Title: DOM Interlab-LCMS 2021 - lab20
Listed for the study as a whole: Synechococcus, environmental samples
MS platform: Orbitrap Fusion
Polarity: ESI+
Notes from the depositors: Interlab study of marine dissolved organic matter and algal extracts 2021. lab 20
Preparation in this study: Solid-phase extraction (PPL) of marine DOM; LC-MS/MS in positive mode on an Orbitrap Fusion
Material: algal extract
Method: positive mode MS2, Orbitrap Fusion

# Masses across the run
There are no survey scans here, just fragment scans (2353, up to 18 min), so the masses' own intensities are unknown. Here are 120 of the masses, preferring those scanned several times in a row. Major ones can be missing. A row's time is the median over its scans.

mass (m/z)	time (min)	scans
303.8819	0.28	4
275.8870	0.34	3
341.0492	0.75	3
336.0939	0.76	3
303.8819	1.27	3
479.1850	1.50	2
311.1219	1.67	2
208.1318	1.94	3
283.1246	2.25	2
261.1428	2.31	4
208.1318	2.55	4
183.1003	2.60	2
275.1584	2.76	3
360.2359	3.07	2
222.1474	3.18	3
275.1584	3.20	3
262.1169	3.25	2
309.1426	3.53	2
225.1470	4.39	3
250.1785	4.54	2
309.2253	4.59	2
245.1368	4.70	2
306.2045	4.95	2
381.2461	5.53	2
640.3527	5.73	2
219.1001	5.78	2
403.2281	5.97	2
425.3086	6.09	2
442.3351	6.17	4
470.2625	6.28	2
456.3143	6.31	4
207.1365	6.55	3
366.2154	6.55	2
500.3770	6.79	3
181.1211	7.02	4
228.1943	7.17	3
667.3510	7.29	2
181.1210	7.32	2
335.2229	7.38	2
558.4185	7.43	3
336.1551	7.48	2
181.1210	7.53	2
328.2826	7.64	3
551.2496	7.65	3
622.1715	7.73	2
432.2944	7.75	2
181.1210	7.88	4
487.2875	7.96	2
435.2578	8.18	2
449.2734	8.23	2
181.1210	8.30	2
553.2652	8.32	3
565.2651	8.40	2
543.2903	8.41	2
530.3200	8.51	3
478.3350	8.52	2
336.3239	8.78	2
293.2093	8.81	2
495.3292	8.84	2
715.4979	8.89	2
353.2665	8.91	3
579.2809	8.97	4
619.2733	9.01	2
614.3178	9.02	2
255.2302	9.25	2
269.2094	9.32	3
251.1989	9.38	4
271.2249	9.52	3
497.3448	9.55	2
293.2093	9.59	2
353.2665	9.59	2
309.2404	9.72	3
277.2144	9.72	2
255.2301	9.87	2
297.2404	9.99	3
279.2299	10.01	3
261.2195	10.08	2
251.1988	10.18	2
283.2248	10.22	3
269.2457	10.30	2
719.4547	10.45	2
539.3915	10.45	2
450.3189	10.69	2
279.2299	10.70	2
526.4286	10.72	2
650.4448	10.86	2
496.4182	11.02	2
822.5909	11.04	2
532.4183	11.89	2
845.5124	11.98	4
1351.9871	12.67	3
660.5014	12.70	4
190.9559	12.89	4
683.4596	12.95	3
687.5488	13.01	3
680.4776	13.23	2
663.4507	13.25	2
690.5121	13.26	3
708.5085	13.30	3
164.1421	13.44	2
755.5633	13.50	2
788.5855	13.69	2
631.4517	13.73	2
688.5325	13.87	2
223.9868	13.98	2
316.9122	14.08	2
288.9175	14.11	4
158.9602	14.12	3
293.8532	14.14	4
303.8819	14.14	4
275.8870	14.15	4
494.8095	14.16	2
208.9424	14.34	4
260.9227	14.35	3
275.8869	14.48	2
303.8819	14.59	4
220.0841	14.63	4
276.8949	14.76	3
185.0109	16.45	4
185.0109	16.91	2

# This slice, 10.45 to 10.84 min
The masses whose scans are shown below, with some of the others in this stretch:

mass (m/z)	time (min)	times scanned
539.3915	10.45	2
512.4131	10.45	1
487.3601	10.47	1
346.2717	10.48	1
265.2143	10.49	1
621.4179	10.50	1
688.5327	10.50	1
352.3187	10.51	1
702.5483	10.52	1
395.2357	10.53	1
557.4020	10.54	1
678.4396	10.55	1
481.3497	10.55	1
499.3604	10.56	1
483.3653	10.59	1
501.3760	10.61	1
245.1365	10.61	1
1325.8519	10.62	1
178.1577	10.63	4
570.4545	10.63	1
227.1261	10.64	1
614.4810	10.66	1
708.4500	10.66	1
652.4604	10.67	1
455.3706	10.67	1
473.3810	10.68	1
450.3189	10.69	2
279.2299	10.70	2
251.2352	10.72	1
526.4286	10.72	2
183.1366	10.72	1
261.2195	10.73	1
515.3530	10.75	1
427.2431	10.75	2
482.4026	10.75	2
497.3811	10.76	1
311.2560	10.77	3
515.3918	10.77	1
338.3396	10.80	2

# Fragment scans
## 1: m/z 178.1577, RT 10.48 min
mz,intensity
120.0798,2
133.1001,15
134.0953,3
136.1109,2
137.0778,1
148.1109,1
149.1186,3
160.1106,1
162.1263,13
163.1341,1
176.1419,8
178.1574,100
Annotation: C12H20N+; most likely C12H19N as [M+H]+. No structure assigned. Likely class: Benzene and substituted derivatives.
Possible structures for C12H19N [M+H]+ (probability): 2,6-Diisopropylaniline, CC(C)c1cccc(C(C)C)c1N (31%); not listed (69%)
Peak assignments: 120.0798: C8H10N+; 133.1001: C10H13+; 134.0953: C9H12N+; 136.1109: C9H14N+; 148.1109: C10H14N+; 149.1186: C10H15N+•; 162.1263: C11H16N+; 178.1574: C12H20N+ precursor

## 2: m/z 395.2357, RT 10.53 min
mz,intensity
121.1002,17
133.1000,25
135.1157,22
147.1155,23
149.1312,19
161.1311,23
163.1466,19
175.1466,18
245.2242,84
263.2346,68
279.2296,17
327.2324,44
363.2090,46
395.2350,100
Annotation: Losses from the precursor: CH4O to 363.2090. Low-mass fragments fit 163.1466 C12H19+, 161.1311 C12H17+, 149.1312 C11H17+, 147.1155 C11H15+, 135.1157 C10H15+, 133.1000 C10H13+, 121.1002 C9H13+. No confident formula. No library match.

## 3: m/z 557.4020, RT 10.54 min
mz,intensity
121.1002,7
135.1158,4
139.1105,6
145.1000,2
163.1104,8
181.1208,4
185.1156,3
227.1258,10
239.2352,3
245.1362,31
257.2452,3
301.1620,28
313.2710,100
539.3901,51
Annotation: C31H57O8+; most likely C31H56O8 as [M+H]+. No structure assigned.
Peak assignments: 121.1002: C9H13+; 139.1105: C9H15O+; 163.1104: C11H15O+; 227.1258: C12H19O4+; 245.1362: C12H21O5+; 301.1620: C15H25O6+; 313.2710: C19H37O3+; 539.3901: C31H55O7+

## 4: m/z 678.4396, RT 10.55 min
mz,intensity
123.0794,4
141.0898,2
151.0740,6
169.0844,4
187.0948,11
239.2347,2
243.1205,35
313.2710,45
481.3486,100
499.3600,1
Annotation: Low-mass fragments fit 151.0740 C9H11O2+. No confident formula. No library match.

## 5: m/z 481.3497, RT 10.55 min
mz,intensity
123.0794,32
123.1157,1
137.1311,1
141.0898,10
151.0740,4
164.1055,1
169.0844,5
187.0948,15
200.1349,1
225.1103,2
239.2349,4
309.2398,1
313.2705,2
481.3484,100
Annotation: Tentative composition C28H49O6+. This ion alone may not settle the call.
Peak assignments: 123.0794: C8H11O+; 123.1157: C9H15+; 141.0898: C8H13O2+; 151.0740: C9H11O2+; 169.0844: C9H13O3+; 187.0948: C9H15O4+; 225.1103: C12H17O4+; 239.2349: C16H31O+; 313.2705: C19H37O3+; 481.3484: C28H49O6+ precursor

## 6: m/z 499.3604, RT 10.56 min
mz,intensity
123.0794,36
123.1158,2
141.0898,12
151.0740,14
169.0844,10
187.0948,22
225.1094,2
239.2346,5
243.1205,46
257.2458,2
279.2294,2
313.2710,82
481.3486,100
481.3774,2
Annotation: Tentative composition C28H51O7+.
Peak assignments: 123.0794: C8H11O+; 141.0898: C8H13O2+; 151.0740: C9H11O2+; 169.0844: C9H13O3+; 187.0948: C9H15O4+; 239.2346: C16H31O+; 243.1205: C12H19O5+; 313.2710: C19H37O3+; 481.3486: C28H49O6+

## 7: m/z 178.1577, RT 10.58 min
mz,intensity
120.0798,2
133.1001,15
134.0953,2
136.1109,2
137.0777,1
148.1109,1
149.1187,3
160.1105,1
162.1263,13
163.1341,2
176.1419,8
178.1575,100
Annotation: C12H20N+; most likely C12H19N as [M+H]+. No structure assigned. Likely class: Benzene and substituted derivatives.
Possible structures for C12H19N [M+H]+ (probability): 2,6-Diisopropylaniline, CC(C)c1cccc(C(C)C)c1N (31%); not listed (69%)
Peak assignments: 120.0798: C8H10N+; 133.1001: C10H13+; 134.0953: C9H12N+; 136.1109: C9H14N+; 148.1109: C10H14N+; 149.1187: C10H15N+•; 162.1263: C11H16N+; 163.1341: C11H17N+•; 178.1575: C12H20N+ precursor

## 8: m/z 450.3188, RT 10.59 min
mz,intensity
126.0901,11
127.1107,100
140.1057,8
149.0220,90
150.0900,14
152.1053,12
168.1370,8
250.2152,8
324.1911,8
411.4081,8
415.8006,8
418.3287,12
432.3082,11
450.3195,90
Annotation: Tentative composition C26H44NO5+. Likely class: Benzene and substituted derivatives.
Peak assignments: 126.0901: C7H12NO+; 127.1107: C8H15O+; 140.1057: C8H14NO+; 149.0220: C8H5O3+; 150.0900: C9H12NO+; 152.1053: C9H14NO+; 168.1370: C10H18NO+; 250.2152: C16H28NO+; 432.3082: C26H42NO4+; 450.3195: C26H44NO5+ precursor

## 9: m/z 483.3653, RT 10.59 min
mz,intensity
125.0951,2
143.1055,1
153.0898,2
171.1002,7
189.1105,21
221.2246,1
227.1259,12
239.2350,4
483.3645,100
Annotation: Tentative composition C28H51O6+. This ion alone may not settle the call.
Peak assignments: 125.0951: C8H13O+; 143.1055: C8H15O2+; 153.0898: C9H13O2+; 171.1002: C9H15O3+; 189.1105: C9H17O4+; 227.1259: C12H19O4+; 239.2350: C16H31O+; 483.3645: C28H51O6+ precursor

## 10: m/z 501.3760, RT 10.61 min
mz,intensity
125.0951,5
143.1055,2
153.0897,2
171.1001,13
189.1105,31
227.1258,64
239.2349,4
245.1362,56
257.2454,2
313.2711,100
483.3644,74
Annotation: Tentative composition C28H53O7+.
Peak assignments: 125.0951: C8H13O+; 171.1001: C9H15O3+; 189.1105: C9H17O4+; 227.1258: C12H19O4+; 239.2349: C16H31O+; 245.1362: C12H21O5+; 313.2711: C19H37O3+; 483.3644: C28H51O6+

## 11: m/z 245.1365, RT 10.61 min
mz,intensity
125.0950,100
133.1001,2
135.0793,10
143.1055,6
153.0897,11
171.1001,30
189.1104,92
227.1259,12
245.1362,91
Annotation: Composition C12H21O5+; not identified further.
Peak assignments: 125.0950: C8H13O+; 135.0793: C9H11O+; 143.1055: C8H15O2+; 153.0897: C9H13O2+; 171.1001: C9H15O3+; 189.1104: C9H17O4+; 227.1259: C12H19O4+; 245.1362: C12H21O5+ precursor

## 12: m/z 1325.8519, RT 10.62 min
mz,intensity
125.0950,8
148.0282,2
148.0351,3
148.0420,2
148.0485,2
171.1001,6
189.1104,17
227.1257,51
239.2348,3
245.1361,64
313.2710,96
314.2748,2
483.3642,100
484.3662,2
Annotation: Low-mass fragments fit 171.1001 C9H15O3+, 125.0950 C8H13O+. No confident formula. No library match.

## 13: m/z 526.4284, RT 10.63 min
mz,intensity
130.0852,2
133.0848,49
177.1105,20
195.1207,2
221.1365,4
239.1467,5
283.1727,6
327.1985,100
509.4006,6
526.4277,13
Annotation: C27H60NO8+; most likely C27H56O8 as [M+NH4]+. No structure assigned. Likely class: Organooxygen compounds.
Peak assignments: 239.1467: C10H23O6+; 283.1727: C12H27O7+; 327.1985: C14H31O8+; 509.4006: C27H57O8+; 526.4277: C27H60NO8+ precursor

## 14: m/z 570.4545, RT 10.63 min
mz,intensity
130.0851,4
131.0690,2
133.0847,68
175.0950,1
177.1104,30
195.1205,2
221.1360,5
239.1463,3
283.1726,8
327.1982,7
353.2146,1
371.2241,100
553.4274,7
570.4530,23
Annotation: C29H64NO9+; most likely C29H60O9 as [M+NH4]+. No structure assigned.
Possible structures for C29H60O9 [M+NH4]+ (probability): CCCCCCCCCCCC(C)OCCOCCOCCOCCOCCOCCOCCOCCO (23%); CCCCCCCCCCCCCOCCOCCOCCOCCOCCOCCOCCOCCO (6%); CCCCCCC(CCCCCC)OCCOCCOCCOCCOCCOCCOCCOCCO (in silico) (3%); not listed (68%)
Peak assignments: 133.0847: C6H13O3+; 177.1104: C8H17O4+; 221.1360: C10H21O5+; 283.1726: C12H27O7+; 327.1982: C14H31O8+; 371.2241: C16H35O9+; 553.4274: C29H61O9+; 570.4530: C29H64NO9+ precursor

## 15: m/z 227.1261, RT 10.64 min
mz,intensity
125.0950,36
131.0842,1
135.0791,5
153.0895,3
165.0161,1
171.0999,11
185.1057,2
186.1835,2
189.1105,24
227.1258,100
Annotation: Composition C12H19O4+; not identified further.
Peak assignments: 125.0950: C8H13O+; 135.0791: C9H11O+; 153.0895: C9H13O2+; 171.0999: C9H15O3+; 189.1105: C9H17O4+; 227.1258: C12H19O4+ precursor

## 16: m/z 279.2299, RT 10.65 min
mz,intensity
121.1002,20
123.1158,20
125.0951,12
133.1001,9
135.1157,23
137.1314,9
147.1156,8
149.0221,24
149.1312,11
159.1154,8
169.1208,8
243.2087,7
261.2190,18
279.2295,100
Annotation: Composition C18H31O2+; not identified further.
Peak assignments: 121.1002: C9H13+; 123.1158: C9H15+; 125.0951: C8H13O+; 133.1001: C10H13+; 135.1157: C10H15+; 137.1314: C10H17+; 147.1156: C11H15+; 149.1312: C11H17+; 169.1208: C10H17O2+; 243.2087: C18H27+; 261.2190: C18H29O+; 279.2295: C18H31O2+ precursor

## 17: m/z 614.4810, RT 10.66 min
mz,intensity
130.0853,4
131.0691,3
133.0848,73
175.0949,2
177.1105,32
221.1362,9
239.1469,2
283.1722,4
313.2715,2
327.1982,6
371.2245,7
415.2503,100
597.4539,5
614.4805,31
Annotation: C31H68NO10+; most likely C31H64O10 as [M+NH4]+. No structure assigned.
Possible structures for C31H64O10 [M+NH4]+ (probability): CCCCCCCCCCCCCOCCOCCOCCOCCOCCOCCOCCOCCOCCO (5%); CCCCCCCC(CCCCC)OCCOCCOCCOCCOCCOCCOCCOCCOCCO (5%); CCCCCCCCCCCC(C)OCCOCCOCCOCCOCCOCCOCCOCCOCCO (in silico) (3%); not listed (87%)
Peak assignments: 133.0848: C6H13O3+; 177.1105: C8H17O4+; 221.1362: C10H21O5+; 283.1722: C12H27O7+; 327.1982: C14H31O8+; 371.2245: C16H35O9+; 415.2503: C18H39O10+; 597.4539: C31H65O10+; 614.4805: C31H68NO10+ precursor

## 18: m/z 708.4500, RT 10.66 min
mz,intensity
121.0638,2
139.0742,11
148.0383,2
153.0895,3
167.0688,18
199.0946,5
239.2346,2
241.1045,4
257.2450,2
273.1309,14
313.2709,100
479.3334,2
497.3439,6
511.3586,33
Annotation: C35H66NO13+; most likely C35H62O13 as [M+NH4]+. No structure assigned.
Peak assignments: 139.0742: C8H11O2+; 167.0688: C9H11O3+; 199.0946: C10H15O4+; 241.1045: C12H17O5+; 273.1309: C13H21O6+; 313.2709: C19H37O3+; 497.3439: C28H49O7+; 511.3586: C29H51O7+

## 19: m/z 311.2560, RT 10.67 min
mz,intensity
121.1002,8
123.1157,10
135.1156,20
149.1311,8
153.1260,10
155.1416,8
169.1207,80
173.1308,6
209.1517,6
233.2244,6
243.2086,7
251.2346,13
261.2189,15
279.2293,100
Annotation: Probably FA 18:2;O methyl ester, C19H34O3, as [M+H]+.
Peak assignments: 121.1002: C9H13+; 123.1157: C9H15+; 135.1156: C10H15+; 149.1311: C11H17+; 153.1260: C10H17O+; 155.1416: C10H19O+; 169.1207: C10H17O2+; 209.1517: C13H21O2+; 233.2244: C17H29+; 243.2086: C18H27+; 251.2346: C17H31O+; 261.2189: C18H29O+; 279.2293: C18H31O2+

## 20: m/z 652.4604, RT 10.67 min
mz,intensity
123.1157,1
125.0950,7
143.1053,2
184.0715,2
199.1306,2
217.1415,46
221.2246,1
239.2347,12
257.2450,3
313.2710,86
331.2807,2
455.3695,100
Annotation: Low-mass fragments fit 125.0950 C8H13O+. No confident formula. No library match.

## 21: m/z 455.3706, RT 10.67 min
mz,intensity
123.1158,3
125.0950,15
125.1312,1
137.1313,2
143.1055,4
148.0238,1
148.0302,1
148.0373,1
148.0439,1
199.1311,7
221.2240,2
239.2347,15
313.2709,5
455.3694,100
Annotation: Tentative composition C27H51O5+. This ion alone may not settle the call.
Peak assignments: 123.1158: C9H15+; 125.0950: C8H13O+; 125.1312: C9H17+; 137.1313: C10H17+; 143.1055: C8H15O2+; 199.1311: C11H19O3+; 221.2240: C16H29+; 239.2347: C16H31O+; 313.2709: C19H37O3+; 455.3694: C27H51O5+ precursor

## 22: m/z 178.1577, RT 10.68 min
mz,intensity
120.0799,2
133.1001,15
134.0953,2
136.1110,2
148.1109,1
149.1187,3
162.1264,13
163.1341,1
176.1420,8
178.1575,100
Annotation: C12H20N+; most likely C12H19N as [M+H]+. No structure assigned. Likely class: Benzene and substituted derivatives.
Possible structures for C12H19N [M+H]+ (probability): 2,6-Diisopropylaniline, CC(C)c1cccc(C(C)C)c1N (31%); not listed (69%)
Peak assignments: 120.0799: C8H10N+; 133.1001: C10H13+; 134.0953: C9H12N+; 136.1110: C9H14N+; 148.1109: C10H14N+; 149.1187: C10H15N+•; 162.1264: C11H16N+; 178.1575: C12H20N+ precursor

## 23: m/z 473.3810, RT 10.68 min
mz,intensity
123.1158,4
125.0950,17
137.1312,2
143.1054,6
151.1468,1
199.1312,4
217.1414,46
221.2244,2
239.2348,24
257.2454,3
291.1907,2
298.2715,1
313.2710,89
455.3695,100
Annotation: Tentative composition C27H53O6+.
Peak assignments: 125.0950: C8H13O+; 143.1054: C8H15O2+; 217.1414: C11H21O4+; 239.2348: C16H31O+; 313.2710: C19H37O3+; 455.3695: C27H51O5+

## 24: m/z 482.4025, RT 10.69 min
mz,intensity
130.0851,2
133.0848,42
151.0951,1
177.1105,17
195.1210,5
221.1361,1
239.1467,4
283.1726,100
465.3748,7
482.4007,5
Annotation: C25H56NO7+; most likely C25H52O7 as [M+NH4]+. No structure assigned. Likely class: Organooxygen compounds.
Possible structures for C25H52O7 [M+NH4]+ (probability): CCCCCCCCCCCCCOCCOCCOCCOCCOCCOCCO (24%); CCCCCCCCCCCC(C)OCCOCCOCCOCCOCCOCCO (in silico) (8%); not listed (68%)
Peak assignments: 195.1210: C8H19O5+; 239.1467: C10H23O6+; 283.1726: C12H27O7+; 465.3748: C25H53O7+; 482.4007: C25H56NO7+ precursor

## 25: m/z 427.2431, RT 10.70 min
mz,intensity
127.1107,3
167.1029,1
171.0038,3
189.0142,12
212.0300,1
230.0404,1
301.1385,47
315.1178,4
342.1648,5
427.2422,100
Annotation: C24H36NaO5+; most likely C24H36O5 as [M+Na]+. No structure assigned. Likely class: Benzene and substituted derivatives.
Possible structures for C24H36O5 [M+Na]+ (probability): 2-O-octanoyl 1-O-octyl benzene-1,2-dicarboxylate, CCCCCCCCOC(=O)c1ccccc1C(=O)OC(=O)CCCCCCC (11%); CCCCC(CC)COC(=O)c1ccccc1C(=O)OCC(CC)CCC(C)=O (in silico) (6%); not listed (83%)
Peak assignments: 127.1107: C8H15O+; 189.0142: C8H6NaO4+; 301.1385: C16H22NaO4+; 315.1178: C16H20NaO5+; 427.2422: C24H36NaO5+ precursor

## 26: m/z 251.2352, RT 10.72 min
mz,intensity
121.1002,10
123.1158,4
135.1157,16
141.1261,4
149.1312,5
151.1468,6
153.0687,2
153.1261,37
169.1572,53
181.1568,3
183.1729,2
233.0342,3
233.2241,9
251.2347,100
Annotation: Composition C17H31O+; not identified further.
Peak assignments: 121.1002: C9H13+; 123.1158: C9H15+; 135.1157: C10H15+; 141.1261: C9H17O+; 149.1312: C11H17+; 151.1468: C11H19+; 153.1261: C10H17O+; 169.1572: C11H21O+; 181.1568: C12H21O+; 183.1729: C12H23O+; 233.2241: C17H29+; 251.2347: C17H31O+ precursor

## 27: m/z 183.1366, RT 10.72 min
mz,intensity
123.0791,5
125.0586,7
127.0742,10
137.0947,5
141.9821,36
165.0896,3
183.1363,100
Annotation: Tentative composition C11H19O2+.

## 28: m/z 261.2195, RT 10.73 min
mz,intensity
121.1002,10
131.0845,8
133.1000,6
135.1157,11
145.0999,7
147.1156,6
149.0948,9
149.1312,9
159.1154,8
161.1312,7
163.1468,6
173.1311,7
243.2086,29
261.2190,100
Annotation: Composition C18H29O+; not identified further. Possibly formed in the source.
Peak assignments: 121.1002: C9H13+; 131.0845: C10H11+; 133.1000: C10H13+; 135.1157: C10H15+; 145.0999: C11H13+; 147.1156: C11H15+; 149.0948: C10H13O+; 149.1312: C11H17+; 159.1154: C12H15+; 161.1312: C12H17+; 163.1468: C12H19+; 173.1311: C13H17+; 243.2086: C18H27+; 261.2190: C18H29O+ precursor

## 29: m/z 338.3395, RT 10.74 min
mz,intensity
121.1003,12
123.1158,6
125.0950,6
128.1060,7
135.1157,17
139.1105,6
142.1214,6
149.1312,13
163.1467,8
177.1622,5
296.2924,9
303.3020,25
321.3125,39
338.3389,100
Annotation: FA 22:1 amide, C22H43NO, [M+H]+ (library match). (fatty acid amide).
Peak assignments: 121.1003: C9H13+; 123.1158: C9H15+; 128.1060: C7H14NO+; 135.1157: C10H15+; 139.1105: C9H15O+; 142.1214: C8H16NO+; 149.1312: C11H17+; 163.1467: C12H19+; 177.1622: C13H21+; 296.2924: C19H38NO+; 303.3020: C22H39+; 321.3125: C22H41O+; 338.3389: C22H44NO+ precursor

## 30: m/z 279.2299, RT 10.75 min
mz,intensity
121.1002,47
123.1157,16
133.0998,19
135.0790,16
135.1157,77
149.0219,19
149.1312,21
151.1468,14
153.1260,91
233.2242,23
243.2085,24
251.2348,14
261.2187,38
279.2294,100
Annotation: Composition C18H31O2+; not identified further. Possibly formed in the source.
Peak assignments: 121.1002: C9H13+; 123.1157: C9H15+; 133.0998: C10H13+; 135.0790: C9H11O+; 135.1157: C10H15+; 149.1312: C11H17+; 151.1468: C11H19+; 153.1260: C10H17O+; 233.2242: C17H29+; 243.2085: C18H27+; 251.2348: C17H31O+; 261.2187: C18H29O+; 279.2294: C18H31O2+ precursor

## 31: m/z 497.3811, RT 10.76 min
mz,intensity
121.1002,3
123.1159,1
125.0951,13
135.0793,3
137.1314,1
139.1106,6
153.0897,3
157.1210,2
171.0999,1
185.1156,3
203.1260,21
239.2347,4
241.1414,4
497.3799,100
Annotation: Level 4: C29H53O6+.
Peak assignments: 121.1002: C9H13+; 123.1159: C9H15+; 125.0951: C8H13O+; 135.0793: C9H11O+; 139.1106: C9H15O+; 153.0897: C9H13O2+; 157.1210: C9H17O2+; 171.0999: C9H15O3+; 185.1156: C10H17O3+; 203.1260: C10H19O4+; 239.2347: C16H31O+; 241.1414: C13H21O4+; 497.3799: C29H53O6+ precursor

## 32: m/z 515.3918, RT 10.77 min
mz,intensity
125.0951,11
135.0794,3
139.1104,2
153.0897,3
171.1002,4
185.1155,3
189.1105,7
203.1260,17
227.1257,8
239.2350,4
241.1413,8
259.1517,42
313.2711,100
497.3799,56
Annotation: C29H55O7+; most likely C29H54O7 as [M+H]+. No structure assigned. Likely class: Glycerolipids.
Possible structures for C29H54O7 [M+H]+ (probability): CCCCCCCCCCCCCCCC(=O)OCC(CO)OC(=O)CCCCCCCC(=O)OC (in silico) (6%); CCCCCCCCCCCCCCCC(=O)OC(CO)COC(=O)CCCCCCCC(=O)OC (in silico) (5%); not listed (89%)
Peak assignments: 125.0951: C8H13O+; 171.1002: C9H15O3+; 189.1105: C9H17O4+; 203.1260: C10H19O4+; 227.1257: C12H19O4+; 241.1413: C13H21O4+; 259.1517: C13H23O5+; 313.2711: C19H37O3+; 497.3799: C29H53O6+

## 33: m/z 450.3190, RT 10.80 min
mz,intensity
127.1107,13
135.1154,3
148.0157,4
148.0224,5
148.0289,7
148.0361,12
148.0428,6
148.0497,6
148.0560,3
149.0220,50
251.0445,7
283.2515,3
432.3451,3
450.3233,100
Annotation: Low-mass fragments fit 135.1154 C10H15+, 127.1107 C8H15O+. Tentative formulas, best first: C26H44NO5+ 0.40. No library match.

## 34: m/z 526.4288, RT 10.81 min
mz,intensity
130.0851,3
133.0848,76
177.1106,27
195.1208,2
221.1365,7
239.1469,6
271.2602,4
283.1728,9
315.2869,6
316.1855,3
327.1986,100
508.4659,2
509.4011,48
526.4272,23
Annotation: C27H60NO8+; most likely C27H56O8 as [M+NH4]+. No structure assigned. Likely class: Organooxygen compounds.
Peak assignments: 239.1469: C10H23O6+; 271.2602: C17H35O2+; 283.1728: C12H27O7+; 327.1986: C14H31O8+; 509.4011: C27H57O8+; 526.4272: C27H60NO8+ precursor

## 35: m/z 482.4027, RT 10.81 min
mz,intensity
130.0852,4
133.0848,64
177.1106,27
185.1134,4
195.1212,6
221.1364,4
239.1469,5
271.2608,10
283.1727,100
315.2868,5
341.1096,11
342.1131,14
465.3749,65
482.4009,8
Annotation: C25H56NO7+; most likely C25H52O7 as [M+NH4]+. No structure assigned. Likely class: Organooxygen compounds.
Possible structures for C25H52O7 [M+NH4]+ (probability): CCCCCCCCCCCCCOCCOCCOCCOCCOCCOCCO (33%); CC(C)CCCCCCCCCCOCCOCCOCCOCCOCCOCCO (15%); not listed (52%)
Peak assignments: 195.1212: C8H19O5+; 239.1469: C10H23O6+; 283.1727: C12H27O7+; 465.3749: C25H53O7+; 482.4009: C25H56NO7+ precursor

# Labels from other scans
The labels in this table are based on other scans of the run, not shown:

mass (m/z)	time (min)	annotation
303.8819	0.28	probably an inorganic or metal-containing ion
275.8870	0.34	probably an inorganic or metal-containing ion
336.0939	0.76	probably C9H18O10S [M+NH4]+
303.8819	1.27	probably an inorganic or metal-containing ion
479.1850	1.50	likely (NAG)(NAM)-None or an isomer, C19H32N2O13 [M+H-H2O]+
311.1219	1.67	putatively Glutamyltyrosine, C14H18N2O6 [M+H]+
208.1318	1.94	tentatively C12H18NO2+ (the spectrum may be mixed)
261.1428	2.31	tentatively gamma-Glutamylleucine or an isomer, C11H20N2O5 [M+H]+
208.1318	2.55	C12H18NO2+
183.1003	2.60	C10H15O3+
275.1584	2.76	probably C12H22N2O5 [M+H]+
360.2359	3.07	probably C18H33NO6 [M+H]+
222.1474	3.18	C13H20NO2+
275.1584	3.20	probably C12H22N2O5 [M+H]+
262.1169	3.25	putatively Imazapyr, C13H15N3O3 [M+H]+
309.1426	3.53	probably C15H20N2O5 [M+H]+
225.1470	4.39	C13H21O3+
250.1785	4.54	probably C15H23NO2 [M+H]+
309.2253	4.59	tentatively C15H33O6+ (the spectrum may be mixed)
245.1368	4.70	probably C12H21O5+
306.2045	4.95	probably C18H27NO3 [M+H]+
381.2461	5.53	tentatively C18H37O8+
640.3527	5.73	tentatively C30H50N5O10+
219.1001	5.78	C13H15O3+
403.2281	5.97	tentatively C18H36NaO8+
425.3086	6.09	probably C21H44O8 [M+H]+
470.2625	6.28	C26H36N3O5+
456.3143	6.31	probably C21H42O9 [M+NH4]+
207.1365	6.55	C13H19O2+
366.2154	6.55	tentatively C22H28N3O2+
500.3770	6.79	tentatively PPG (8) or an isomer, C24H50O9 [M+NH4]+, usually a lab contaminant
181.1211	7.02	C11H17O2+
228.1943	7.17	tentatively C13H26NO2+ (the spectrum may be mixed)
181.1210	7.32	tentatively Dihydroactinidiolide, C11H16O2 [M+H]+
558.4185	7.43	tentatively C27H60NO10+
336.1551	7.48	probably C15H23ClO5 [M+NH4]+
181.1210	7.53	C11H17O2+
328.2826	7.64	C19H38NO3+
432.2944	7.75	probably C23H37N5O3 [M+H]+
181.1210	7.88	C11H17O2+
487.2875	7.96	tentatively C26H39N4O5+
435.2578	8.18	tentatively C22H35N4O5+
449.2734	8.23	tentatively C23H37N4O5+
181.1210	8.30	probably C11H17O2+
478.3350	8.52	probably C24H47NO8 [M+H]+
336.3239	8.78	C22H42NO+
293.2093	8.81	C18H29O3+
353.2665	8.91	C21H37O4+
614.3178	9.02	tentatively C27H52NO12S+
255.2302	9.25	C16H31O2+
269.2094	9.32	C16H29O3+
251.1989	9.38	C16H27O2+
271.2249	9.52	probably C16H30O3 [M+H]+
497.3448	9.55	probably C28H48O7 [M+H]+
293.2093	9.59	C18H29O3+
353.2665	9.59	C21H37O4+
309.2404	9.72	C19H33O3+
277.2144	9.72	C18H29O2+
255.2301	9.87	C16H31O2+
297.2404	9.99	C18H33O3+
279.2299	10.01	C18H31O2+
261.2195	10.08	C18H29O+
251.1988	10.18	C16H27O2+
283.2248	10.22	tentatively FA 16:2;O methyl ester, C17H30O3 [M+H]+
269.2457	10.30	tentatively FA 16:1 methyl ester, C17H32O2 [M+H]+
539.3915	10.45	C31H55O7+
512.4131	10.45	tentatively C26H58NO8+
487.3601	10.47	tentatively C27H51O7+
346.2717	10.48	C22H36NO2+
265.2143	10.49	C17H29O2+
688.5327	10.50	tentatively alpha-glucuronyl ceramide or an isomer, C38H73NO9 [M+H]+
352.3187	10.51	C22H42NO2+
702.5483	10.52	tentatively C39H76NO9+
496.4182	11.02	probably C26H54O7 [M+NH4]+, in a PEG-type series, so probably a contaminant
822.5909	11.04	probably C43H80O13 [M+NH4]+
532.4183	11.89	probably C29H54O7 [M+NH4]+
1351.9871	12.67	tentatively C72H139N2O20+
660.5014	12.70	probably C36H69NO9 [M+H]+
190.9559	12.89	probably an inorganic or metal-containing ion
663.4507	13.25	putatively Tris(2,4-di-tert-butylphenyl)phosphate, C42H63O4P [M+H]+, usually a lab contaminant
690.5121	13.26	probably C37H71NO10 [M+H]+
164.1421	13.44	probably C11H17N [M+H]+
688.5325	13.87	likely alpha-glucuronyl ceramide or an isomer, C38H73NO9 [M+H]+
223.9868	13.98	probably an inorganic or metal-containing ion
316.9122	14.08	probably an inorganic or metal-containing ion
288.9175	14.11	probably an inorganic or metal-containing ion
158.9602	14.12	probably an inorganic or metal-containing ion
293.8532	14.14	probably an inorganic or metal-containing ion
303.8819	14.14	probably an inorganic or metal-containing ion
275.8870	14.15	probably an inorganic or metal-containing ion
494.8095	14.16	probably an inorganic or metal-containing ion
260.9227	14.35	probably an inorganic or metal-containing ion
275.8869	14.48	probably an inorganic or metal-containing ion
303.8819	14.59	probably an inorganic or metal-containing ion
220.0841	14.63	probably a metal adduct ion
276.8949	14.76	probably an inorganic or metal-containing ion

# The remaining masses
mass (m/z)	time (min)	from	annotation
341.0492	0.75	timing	probably [M+Na]+ of the molecule that gives 336.0939 (C9H18O10S)
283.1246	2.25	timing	probably [M+Na]+ of the molecule that gives 261.1428 (tentatively gamma-Glutamylleucine or an isomer)
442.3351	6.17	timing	probably [M+NH4]+ of the molecule that gives 425.3086 (C21H44O8)
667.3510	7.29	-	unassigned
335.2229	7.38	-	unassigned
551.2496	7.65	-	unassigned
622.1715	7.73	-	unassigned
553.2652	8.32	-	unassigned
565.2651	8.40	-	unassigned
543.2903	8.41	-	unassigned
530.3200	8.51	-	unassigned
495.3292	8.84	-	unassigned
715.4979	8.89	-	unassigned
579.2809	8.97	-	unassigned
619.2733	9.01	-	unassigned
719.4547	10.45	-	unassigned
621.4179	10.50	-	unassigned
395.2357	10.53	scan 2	unassigned
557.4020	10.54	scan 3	probably C31H56O8 [M+H]+
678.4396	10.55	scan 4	unassigned
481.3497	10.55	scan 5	tentatively C28H49O6+
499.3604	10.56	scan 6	tentatively C28H51O7+
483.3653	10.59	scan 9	tentatively C28H51O6+
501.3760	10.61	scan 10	tentatively C28H53O7+
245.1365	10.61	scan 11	C12H21O5+
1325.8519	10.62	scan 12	unassigned
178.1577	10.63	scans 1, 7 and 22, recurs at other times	probably C12H19N [M+H]+ (perhaps background, or a peak's tail)
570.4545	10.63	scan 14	probably C29H60O9 [M+NH4]+
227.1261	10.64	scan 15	C12H19O4+
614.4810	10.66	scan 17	probably C31H64O10 [M+NH4]+
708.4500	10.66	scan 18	probably C35H62O13 [M+NH4]+
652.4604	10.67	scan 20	unassigned
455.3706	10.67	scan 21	tentatively C27H51O5+
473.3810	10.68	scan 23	tentatively C27H53O6+
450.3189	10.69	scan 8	tentatively C26H44NO5+
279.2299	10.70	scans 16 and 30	C18H31O2+
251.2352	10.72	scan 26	C17H31O+
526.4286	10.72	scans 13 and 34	probably C27H56O8 [M+NH4]+
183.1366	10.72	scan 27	tentatively C11H19O2+
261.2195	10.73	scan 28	C18H29O+
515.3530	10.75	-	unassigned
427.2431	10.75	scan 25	probably C24H36O5 [M+Na]+
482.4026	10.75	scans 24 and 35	probably C25H52O7 [M+NH4]+
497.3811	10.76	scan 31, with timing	probably [M+H-H2O]+ of the molecule that gives 515.3918 (C29H54O7)
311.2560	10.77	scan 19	likely FA 18:2;O methyl ester, C19H34O3 [M+H]+
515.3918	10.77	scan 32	probably C29H54O7 [M+H]+
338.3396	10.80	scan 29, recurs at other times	putatively FA 22:1 amide, C22H43NO [M+H]+, usually a lab contaminant (perhaps background, or a peak's tail)
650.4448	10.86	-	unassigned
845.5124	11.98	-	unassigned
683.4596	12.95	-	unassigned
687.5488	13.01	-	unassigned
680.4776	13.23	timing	probably [M+NH4]+ of the molecule that gives 663.4507 (putatively Tris(2,4-di-tert-butylphenyl)phosphate), usually a lab contaminant
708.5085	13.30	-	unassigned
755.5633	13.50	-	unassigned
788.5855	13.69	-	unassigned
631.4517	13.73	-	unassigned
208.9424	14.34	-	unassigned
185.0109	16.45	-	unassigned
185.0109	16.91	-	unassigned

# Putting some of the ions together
- At 0.76 min, 2 masses probably come from one molecule, C9H18O10S: 336.0939 [M+NH4]+ and 341.0492 [M+Na]+.
- At 2.31 min, 2 masses probably come from one molecule, tentatively gamma-Glutamylleucine or an isomer (C11H20N2O5): 261.1428 [M+H]+ and 283.1246 [M+Na]+.
- At 6.09 min, 2 masses probably come from one molecule, C21H44O8: 425.3086 [M+H]+ and 442.3351 [M+NH4]+.
- At 10.77 min, 2 masses probably come from one molecule, C29H54O7: 515.3918 [M+H]+ and 497.3811 [M+H-H2O]+.
- At 13.25 min, 2 masses probably come from one molecule, putatively Tris(2,4-di-tert-butylphenyl)phosphate (C42H63O4P), usually a lab contaminant: 663.4507 [M+H]+ and 680.4776 [M+NH4]+.